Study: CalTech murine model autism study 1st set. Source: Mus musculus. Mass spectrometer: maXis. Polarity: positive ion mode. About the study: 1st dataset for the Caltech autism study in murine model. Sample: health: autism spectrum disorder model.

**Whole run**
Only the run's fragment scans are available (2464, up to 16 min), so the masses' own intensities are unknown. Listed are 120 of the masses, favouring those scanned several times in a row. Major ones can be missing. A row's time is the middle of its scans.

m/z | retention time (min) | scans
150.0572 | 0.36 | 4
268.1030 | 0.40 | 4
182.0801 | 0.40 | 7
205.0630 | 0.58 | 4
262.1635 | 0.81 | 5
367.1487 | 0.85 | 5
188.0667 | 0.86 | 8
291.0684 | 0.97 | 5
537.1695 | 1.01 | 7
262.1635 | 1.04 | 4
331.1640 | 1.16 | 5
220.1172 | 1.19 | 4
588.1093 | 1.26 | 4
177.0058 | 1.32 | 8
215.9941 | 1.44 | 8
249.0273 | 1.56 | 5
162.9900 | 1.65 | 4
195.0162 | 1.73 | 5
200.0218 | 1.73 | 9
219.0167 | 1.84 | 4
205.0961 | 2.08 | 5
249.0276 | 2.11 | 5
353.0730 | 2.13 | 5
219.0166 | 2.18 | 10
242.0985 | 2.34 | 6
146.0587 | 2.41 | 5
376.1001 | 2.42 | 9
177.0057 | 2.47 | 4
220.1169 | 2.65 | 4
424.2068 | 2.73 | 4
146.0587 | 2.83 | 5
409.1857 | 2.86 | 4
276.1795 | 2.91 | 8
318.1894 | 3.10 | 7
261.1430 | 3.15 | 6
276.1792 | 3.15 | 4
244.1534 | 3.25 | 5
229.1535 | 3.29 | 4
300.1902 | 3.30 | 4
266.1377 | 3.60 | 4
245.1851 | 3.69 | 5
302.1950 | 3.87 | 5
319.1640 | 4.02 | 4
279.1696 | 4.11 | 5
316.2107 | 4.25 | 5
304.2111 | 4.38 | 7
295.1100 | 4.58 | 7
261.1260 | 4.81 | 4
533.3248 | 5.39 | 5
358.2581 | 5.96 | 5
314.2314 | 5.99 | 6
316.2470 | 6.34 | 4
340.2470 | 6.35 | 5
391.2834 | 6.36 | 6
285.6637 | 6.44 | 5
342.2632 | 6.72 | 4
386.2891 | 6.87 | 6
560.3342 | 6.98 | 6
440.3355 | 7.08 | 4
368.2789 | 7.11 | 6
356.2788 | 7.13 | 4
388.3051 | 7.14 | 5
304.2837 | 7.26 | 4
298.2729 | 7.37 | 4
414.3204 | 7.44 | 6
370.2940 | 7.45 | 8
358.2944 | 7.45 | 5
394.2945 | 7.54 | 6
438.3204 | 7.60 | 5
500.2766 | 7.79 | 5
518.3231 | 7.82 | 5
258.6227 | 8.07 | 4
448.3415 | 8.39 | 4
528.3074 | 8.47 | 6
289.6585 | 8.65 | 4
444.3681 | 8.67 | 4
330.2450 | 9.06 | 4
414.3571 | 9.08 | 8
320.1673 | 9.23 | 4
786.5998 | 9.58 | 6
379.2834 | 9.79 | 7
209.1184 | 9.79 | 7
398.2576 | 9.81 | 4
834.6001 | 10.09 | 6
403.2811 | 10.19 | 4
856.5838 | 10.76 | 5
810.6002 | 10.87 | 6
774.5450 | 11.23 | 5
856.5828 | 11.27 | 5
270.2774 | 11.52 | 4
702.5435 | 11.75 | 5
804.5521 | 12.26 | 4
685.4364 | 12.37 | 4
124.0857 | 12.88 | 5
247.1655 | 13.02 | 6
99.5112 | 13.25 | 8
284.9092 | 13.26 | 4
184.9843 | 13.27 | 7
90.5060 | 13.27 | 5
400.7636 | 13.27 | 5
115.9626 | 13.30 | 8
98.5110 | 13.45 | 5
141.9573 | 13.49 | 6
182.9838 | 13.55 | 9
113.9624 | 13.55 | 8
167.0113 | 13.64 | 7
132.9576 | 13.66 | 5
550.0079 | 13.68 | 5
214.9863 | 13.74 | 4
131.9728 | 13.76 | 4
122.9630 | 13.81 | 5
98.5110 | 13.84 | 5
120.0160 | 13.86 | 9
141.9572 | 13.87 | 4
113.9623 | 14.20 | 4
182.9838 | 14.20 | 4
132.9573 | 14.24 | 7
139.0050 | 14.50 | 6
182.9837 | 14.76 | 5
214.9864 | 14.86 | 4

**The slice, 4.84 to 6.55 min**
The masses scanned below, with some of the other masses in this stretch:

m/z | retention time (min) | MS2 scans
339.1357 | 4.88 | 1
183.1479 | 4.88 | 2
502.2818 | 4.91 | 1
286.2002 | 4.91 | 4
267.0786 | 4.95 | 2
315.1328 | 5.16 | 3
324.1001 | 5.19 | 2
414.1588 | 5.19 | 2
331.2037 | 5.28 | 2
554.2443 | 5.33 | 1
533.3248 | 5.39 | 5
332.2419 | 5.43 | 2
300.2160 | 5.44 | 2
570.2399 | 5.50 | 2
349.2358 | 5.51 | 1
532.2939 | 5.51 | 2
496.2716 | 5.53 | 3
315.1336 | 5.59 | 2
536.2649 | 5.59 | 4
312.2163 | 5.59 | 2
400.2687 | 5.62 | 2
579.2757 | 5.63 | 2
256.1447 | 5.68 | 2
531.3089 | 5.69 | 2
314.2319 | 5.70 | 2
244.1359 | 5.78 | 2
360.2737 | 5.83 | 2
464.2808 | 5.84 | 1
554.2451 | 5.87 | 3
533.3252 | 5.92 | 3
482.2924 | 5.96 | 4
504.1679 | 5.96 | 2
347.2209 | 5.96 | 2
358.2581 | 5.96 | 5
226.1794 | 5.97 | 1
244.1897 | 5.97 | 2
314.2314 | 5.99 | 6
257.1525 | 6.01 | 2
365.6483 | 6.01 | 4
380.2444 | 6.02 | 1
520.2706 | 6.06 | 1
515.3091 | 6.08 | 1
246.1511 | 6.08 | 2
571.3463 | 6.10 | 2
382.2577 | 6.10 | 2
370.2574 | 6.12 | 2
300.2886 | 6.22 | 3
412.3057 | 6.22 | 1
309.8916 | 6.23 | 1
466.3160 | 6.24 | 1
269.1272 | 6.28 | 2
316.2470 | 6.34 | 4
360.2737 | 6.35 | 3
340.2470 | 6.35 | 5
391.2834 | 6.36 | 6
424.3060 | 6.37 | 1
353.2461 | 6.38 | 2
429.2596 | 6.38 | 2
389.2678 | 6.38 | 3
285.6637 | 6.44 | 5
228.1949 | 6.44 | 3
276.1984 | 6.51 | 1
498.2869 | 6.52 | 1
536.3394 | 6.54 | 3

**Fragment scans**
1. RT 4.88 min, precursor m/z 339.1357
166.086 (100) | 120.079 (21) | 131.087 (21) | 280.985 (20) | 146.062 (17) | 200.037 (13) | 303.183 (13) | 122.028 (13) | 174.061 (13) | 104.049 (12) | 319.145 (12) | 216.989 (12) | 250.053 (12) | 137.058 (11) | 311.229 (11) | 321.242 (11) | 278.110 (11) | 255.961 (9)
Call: Ion C16H23N2O4S+, likely [M+H]+ of C16H22N2O4S; structure open. (p = 0.74). Class: Carboxylic acids and derivatives.
Chance of each structure for C16H22N2O4S [M+H]+: N-acetyl-methionyl-phenylalanine, CSCCC(NC(C)=O)C(=O)NC(Cc1ccccc1)C(=O)O (0.43); CSCCCC(NC=O)C(=O)NC(Cc1ccccc1)C(=O)O (in silico) (0.03); none of these (0.54)
Peaks: 250.053: C12H12NO3S+ (loss of C4H11NO); 200.037: C8H10NO3S+ (loss of C8H13NO); 166.086: C9H12NO2+ (loss of C7H11NO2S); 146.062: C6H12NOS+ (loss of C10H11NO3); 137.058: C8H9O2+; 131.087: C7H15S+; 120.079: C8H10N+; 104.049: C7H6N+

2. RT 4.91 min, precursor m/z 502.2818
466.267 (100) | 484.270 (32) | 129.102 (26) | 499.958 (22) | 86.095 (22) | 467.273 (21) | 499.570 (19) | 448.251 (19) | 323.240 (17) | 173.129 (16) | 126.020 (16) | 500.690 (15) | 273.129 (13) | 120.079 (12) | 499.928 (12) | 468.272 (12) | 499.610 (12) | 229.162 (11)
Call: Ion formula probably C25H44NO7S+.

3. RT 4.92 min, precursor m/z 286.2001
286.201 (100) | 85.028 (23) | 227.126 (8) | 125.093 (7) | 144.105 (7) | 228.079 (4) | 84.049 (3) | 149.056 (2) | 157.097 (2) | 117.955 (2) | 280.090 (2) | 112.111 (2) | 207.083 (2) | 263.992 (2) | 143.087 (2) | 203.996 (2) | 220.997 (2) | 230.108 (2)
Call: Ion formula C15H28NO4+; adduct and structure open. (p = 0.99). Class: Fatty Acyls.
Peaks: 286.201: precursor; 227.126: C12H19O4+ (loss of C3H9N); 112.111: C7H14N+ (loss of C8H14O4); 85.028: C4H5O2+

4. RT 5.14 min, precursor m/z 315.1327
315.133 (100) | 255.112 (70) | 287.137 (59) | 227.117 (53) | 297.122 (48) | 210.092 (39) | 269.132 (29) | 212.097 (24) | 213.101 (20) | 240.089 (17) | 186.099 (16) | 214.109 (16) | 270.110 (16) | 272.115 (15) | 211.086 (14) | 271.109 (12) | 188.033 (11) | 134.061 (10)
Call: Ion C17H19N2O4+, likely [M+H]+ of C17H18N2O4; structure open. (p = 0.82).
Chance of each structure for C17H18N2O4 [M+H]+: C=CC1=C(C)C(=O)NC1=Cc1[nH]c(C=O)c(CCC(=O)O)c1C (0.18); C=CC1=C(C)C(=Cc2[nH]c(C=O)c(CCC(=O)O)c2C)NC1=O (0.12); none of these (0.70)
Peaks: 315.133: precursor; 297.122: C17H17N2O3+ (loss of H2O); 287.137: C16H19N2O3+ (loss of CO); 270.110: C16H16NO3+ (loss of CH3NO); 255.112: C15H15N2O2+ (loss of C2H4O2); 227.117: C14H15N2O+ (loss of C3H4O3); 213.101: C13H13N2O+ (loss of C4H6O3); 211.086: C13H11N2O+ (loss of C4H8O3); 210.092: C14H12NO+ (loss of C3H7NO3); 188.033: C10H6NO3+ (loss of C7H13NO)

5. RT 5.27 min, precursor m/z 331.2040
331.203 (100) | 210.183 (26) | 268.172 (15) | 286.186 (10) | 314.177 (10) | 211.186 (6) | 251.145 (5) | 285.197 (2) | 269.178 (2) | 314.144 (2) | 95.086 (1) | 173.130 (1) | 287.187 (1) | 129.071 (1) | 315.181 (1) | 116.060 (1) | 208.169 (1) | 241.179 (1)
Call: Ion formula C16H31N2O3S+; adduct and structure open. (p = 0.96). Class: Carboxylic acids and derivatives.
Peaks: 331.203: precursor; 314.177: C16H28NO3S+ (loss of NH3); 285.197: C15H29N2OS+ (loss of CH2O2); 268.172: C15H26NOS+ (loss of CH5NO2); 251.145: C15H23OS+; 241.179: C14H25O3+ (loss of C2H6N2S); 210.183: C13H24NO+ (loss of C3H7NO2S); 208.169: C13H22NO+ (loss of C3H9NO2S); 173.130: C13H17+; 129.071: C7H13S+; 95.086: C7H11+

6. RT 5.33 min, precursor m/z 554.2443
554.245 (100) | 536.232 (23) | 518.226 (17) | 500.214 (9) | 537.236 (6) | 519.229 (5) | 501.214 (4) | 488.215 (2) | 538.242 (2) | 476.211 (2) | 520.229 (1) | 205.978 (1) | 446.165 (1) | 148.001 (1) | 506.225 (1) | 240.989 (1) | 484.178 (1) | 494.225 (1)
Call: The ion is best explained as C27H34FN7O3P+.

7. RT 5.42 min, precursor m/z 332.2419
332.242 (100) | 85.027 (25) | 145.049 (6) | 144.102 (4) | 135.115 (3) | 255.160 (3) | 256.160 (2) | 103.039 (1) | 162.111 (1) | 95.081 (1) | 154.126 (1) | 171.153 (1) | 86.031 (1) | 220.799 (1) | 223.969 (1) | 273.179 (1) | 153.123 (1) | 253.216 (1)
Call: [M+H]+ of CAR 10:0;O, C17H33NO5 (rule-based lipid annotation). The places of the oxygens and of any double bond are not determined.
Peaks: 332.242: precursor; 162.111: C7H16NO3+ (loss of C10H18O2); 145.049: C6H9O4+ (loss of C11H25NO); 144.102: C7H14NO2+ (loss of C10H20O3); 135.115: C10H15+; 103.039: C4H7O3+; 85.027: C4H5O2+

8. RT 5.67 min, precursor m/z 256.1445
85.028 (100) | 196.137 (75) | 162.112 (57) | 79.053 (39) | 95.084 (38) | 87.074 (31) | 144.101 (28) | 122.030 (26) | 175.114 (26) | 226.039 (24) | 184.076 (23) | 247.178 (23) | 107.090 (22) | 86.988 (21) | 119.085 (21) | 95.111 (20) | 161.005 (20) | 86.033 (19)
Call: Fragments with one fitting formula: 119.085 C9H11+.

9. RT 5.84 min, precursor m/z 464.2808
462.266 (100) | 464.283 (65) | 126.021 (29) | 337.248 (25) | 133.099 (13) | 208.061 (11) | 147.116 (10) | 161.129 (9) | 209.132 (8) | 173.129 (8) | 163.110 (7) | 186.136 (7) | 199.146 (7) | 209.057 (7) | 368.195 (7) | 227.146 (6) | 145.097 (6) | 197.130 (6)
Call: Ion formula probably C26H42NO4S+. This scan alone may not settle the call.

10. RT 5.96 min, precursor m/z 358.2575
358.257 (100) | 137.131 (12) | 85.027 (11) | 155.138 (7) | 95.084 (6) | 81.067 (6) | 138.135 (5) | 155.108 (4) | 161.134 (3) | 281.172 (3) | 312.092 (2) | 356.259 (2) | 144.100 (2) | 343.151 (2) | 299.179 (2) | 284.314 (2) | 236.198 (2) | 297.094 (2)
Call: Lipid: CAR 12:1;O (C19H35NO5, [M+H]+).
Peaks: 358.257: precursor; 281.172: C16H25O4+; 236.198: C15H26NO+ (loss of C4H10O4); 144.100: C7H14NO2+; 137.131: C10H17+; 95.084: C7H11+; 85.027: C4H5O2+

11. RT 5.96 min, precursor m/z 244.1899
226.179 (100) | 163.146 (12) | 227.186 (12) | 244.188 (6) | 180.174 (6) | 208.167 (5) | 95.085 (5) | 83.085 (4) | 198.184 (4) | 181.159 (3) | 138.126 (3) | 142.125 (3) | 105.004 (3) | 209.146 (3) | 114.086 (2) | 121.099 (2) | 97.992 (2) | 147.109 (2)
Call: Ion C13H26NO3+, likely [M+H]+ of C13H25NO3; structure open. (p = 0.95).
Peaks: 244.188: precursor; 226.179: C13H24NO2+ (loss of H2O); 208.167: C13H22NO+ (loss of 2 H2O); 180.174: C12H22N+ (loss of CH2O2 + H2O); 95.085: C7H11+ (loss of C6H15NO3); 83.085: C6H11+ (loss of C7H15NO3)

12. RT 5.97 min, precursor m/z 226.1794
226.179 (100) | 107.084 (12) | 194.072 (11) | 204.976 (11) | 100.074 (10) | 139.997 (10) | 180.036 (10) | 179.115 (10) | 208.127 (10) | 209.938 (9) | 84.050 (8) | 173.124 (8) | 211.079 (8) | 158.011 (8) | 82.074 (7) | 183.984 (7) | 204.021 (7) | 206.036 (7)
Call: Ion formula probably C13H24NO2+. This scan alone may not settle the call.

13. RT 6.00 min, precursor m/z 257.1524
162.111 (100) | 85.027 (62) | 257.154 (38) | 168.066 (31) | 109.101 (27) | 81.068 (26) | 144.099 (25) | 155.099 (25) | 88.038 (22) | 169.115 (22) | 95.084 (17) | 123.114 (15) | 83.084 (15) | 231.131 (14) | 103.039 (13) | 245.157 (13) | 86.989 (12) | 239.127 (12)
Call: Ion formula probably C17H21O2+. This scan alone may not settle the call. Much of the strong signal is not assigned to this ion.

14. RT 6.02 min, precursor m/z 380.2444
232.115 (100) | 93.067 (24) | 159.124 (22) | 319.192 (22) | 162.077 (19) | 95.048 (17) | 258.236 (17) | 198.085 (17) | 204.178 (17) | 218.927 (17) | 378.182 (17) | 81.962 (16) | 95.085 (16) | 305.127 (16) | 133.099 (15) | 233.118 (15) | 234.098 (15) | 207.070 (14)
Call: Fragments with one fitting formula: 95.085 C7H11+.

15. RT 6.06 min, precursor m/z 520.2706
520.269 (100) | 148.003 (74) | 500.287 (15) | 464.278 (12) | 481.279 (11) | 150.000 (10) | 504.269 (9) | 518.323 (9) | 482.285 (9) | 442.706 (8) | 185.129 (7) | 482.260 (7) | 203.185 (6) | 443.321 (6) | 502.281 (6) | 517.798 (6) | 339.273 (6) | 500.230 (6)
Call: Ion formula C26H43NNaO6S+; adduct and structure open. (p = 0.92) Class: Steroids and steroid derivatives. This ion alone may not settle the call.

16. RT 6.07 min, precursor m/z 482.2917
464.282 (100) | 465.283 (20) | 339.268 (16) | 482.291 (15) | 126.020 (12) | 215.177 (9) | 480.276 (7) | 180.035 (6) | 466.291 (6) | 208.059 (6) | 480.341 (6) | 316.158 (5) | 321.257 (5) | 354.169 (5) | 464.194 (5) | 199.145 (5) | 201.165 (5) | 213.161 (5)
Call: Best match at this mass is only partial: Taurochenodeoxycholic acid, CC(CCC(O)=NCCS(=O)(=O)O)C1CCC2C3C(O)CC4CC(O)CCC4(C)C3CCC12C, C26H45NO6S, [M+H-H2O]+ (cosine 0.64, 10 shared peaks). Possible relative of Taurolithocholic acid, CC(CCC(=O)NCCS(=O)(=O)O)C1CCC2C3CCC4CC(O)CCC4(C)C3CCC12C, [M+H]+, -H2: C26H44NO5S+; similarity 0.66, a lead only. Mass differences fit H2O to 464.282.

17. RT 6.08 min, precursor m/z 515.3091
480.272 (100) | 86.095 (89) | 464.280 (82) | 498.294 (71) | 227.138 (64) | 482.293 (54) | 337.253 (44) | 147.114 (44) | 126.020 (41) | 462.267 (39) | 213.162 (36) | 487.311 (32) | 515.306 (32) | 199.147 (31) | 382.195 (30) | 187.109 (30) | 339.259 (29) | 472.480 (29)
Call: Mass differences fit CO to 487.311, H2O + NH3 to 480.272. Fragments with one fitting formula: 86.095 C5H12N+. Commonly read as 86.095 (leucine or isoleucine immonium), though other structures fit.

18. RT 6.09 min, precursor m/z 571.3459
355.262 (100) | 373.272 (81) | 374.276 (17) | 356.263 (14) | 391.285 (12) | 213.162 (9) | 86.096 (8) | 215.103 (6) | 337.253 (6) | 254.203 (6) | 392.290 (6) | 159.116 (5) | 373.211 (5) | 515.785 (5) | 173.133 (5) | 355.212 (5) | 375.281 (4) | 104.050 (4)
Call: Ion formula C30H51O10+; adduct and structure open. Much of the strong signal is not assigned to this ion.

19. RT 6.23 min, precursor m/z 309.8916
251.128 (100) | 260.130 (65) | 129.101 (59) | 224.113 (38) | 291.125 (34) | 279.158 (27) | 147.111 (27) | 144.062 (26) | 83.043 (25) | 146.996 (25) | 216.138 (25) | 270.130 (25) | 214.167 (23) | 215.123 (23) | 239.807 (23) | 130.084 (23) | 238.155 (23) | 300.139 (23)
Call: Unknown.

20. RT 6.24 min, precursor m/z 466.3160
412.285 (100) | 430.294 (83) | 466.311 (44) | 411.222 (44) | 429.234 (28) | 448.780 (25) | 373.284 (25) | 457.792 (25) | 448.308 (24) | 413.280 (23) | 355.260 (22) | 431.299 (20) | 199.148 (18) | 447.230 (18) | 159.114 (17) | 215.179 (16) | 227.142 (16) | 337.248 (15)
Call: Ion formula C26H44NO6+; adduct and structure open.

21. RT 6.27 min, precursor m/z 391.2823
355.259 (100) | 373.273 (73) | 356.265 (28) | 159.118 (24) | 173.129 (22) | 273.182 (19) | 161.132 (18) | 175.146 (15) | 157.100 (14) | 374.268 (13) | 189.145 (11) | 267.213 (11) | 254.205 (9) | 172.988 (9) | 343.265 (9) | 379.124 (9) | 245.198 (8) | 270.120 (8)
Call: Ion formula C24H39O4+; adduct and structure open. (p = 1.00). Class: Steroids and steroid derivatives.
Peaks: 373.273: C24H37O3+ (loss of H2O); 355.259: C24H35O2+ (loss of 2 H2O); 273.182: C18H25O2+ (loss of C6H14O2); 161.132: C12H17+; 157.100: C12H13+

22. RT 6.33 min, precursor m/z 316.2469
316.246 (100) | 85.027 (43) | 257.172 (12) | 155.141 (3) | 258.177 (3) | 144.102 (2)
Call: [M+H]+ of CAR 10:0, C17H33NO4 (rule-based lipid annotation).
Peaks: 316.246: precursor; 257.172: C14H25O4+ (loss of C3H9N); 155.141: C10H19O+ (loss of C7H15NO3); 85.027: C4H5O2+

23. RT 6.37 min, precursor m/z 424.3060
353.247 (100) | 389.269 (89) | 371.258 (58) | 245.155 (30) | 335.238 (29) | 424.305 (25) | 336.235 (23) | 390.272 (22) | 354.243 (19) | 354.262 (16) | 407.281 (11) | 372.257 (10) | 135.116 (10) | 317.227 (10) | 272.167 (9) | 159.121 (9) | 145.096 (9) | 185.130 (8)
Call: [M+NH4]+ of C24H38O5; probably 7-Ketodeoxycholic acid, CC(CCC(=O)O)C1CCC2C3C(=O)CC4CC(O)CCC4(C)C3CC(O)C12C or a near isomer.

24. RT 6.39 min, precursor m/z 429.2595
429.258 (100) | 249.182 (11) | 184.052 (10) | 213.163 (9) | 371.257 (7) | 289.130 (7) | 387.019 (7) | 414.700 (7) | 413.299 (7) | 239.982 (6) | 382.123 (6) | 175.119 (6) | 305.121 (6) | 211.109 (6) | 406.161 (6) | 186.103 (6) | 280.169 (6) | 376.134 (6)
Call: Appears at about the same time as scan 23, and the two masses fit one molecule, C24H38O5, as [M+NH4]+ there and [M+Na]+ here. That would make the ion C24H38NaO5+.

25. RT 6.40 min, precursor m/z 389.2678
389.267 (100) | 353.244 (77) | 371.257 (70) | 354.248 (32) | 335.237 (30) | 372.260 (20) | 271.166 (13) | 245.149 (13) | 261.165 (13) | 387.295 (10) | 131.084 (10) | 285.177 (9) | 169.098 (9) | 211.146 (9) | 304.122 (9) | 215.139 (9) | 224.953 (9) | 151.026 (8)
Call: Appears at about the same time as scan 23, and together they fit one molecule, C24H38O5, as [M+NH4]+ there and [M+H-H2O]+ here. That would make the ion C24H37O4+.
Chance of each structure: 3,12-Diketocholanic acid, CC(CCC(=O)O)C1CCC2C3CCC4CC(=O)CCC4(C)C3CC(=O)C12C as [M+H]+ (0.25); 7-Ketodeoxycholic acid, CC(CCC(=O)O)C1CCC2C3C(=O)CC4CC(O)CCC4(C)C3CC(O)C12C as [M+H-H2O]+ (0.06); 3,7-Diketocholanic acid, CC(CCC(=O)O)C1CCC2C3C(=O)CC4CC(=O)CCC4(C)C3CCC12C as [M+H]+ (0.05); none of these (0.64)
Peaks: 389.267: precursor; 371.257: C24H35O3+ (loss of H2O); 353.244: C24H33O2+ (loss of 2 H2O); 335.237: C24H31O+ (loss of 3 H2O); 271.166: C18H23O2+ (loss of C6H14O2); 211.146: C16H19+ (loss of C8H18O4); 131.084: C10H11+

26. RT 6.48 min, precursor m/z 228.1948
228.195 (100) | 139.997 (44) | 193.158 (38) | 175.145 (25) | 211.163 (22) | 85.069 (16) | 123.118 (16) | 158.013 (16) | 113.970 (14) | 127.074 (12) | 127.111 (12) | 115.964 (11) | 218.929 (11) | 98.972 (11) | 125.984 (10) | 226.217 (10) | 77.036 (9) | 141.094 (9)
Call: Ion formula C13H26NO2+; adduct and structure open.

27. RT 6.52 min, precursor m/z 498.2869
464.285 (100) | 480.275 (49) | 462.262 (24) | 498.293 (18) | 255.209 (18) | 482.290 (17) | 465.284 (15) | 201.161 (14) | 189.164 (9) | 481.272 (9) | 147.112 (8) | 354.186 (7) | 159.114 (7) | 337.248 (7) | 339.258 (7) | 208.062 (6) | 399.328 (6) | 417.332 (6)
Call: Ion formula C26H44NO6S+; adduct and structure open.

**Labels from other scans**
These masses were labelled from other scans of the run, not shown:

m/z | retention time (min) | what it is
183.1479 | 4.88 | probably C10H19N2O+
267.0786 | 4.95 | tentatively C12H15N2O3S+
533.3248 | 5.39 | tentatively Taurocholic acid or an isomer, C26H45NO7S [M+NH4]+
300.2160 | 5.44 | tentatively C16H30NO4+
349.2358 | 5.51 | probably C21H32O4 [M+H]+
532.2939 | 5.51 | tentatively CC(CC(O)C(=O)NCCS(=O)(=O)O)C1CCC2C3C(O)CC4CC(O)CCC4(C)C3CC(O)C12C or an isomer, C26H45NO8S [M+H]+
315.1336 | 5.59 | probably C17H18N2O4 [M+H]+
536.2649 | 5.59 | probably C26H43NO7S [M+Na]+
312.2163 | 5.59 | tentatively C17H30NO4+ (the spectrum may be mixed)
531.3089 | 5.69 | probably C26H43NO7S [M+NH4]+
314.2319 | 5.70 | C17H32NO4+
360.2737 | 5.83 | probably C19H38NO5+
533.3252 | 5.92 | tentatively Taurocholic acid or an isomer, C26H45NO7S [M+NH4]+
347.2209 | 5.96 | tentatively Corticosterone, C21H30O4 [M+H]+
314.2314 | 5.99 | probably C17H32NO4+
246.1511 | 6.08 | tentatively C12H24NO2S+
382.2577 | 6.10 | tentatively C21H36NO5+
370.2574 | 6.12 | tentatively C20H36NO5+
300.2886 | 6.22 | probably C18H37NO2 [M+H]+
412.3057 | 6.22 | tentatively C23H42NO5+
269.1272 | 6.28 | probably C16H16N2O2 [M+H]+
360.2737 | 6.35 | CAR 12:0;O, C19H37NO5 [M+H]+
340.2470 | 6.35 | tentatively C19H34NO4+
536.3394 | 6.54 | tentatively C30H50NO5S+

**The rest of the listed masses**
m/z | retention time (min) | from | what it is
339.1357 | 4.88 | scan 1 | probably C16H22N2O4S [M+H]+
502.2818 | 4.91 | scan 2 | tentatively C25H44NO7S+
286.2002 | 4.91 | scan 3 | C15H28NO4+
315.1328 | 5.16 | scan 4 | probably C17H18N2O4 [M+H]+
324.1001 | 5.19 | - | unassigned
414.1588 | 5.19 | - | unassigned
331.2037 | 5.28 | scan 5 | C16H31N2O3S+
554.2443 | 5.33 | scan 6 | C27H34FN7O3P+
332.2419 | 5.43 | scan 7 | CAR 10:0;O, C17H33NO5 [M+H]+
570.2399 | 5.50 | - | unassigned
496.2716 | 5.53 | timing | probably [M+H-2H2O]+ of the molecule that gives 532.2939 (C26H45NO8S)
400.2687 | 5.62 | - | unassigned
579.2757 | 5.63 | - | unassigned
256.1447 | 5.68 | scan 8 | unassigned
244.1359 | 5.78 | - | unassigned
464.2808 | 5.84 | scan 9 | tentatively C26H42NO4S+
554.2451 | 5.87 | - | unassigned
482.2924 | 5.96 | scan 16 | unassigned
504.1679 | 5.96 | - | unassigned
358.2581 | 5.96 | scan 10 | CAR 12:1;O, C19H35NO5 [M+H]+
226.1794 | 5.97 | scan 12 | tentatively C13H24NO2+
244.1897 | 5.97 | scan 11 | probably C13H25NO3 [M+H]+
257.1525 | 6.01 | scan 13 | tentatively C17H21O2+ (the spectrum may be mixed)
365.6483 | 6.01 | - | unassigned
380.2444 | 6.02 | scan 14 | unassigned
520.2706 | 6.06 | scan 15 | probably C26H43NNaO6S+
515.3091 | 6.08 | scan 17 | unassigned
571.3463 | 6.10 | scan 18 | probably C30H51O10+ (the spectrum may be mixed)
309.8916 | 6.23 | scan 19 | unassigned
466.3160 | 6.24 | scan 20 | probably C26H44NO6+
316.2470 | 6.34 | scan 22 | CAR 10:0, C17H33NO4 [M+H]+
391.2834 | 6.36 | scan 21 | C24H39O4+
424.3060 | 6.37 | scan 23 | likely 7-Ketodeoxycholic acid or an isomer, C24H38O5 [M+NH4]+
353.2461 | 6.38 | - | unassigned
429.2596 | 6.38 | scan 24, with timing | probably [M+Na]+ of the molecule that gives 424.3060 (likely 7-Ketodeoxycholic acid or an isomer)
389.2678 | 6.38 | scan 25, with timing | probably [M+H-H2O]+ of the molecule that gives 424.3060 (likely 7-Ketodeoxycholic acid or an isomer)
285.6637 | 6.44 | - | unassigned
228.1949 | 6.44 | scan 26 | probably C13H26NO2+
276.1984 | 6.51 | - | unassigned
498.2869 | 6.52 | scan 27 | probably C26H44NO6S+

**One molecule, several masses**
- At 5.51 min, 2 masses probably come from one molecule, tentatively CC(CC(O)C(=O)NCCS(=O)(=O)O)C1CCC2C3C(O)CC4CC(O)CCC4(C)C3CC(O)C12C or an isomer (C26H45NO8S): 532.2939 [M+H]+ and 496.2716 [M+H-2H2O]+.
- At 6.37 min, 3 masses probably come from one molecule, likely 7-Ketodeoxycholic acid or an isomer (C24H38O5): 424.3060 [M+NH4]+, 429.2596 [M+Na]+ and 389.2678 [M+H-H2O]+.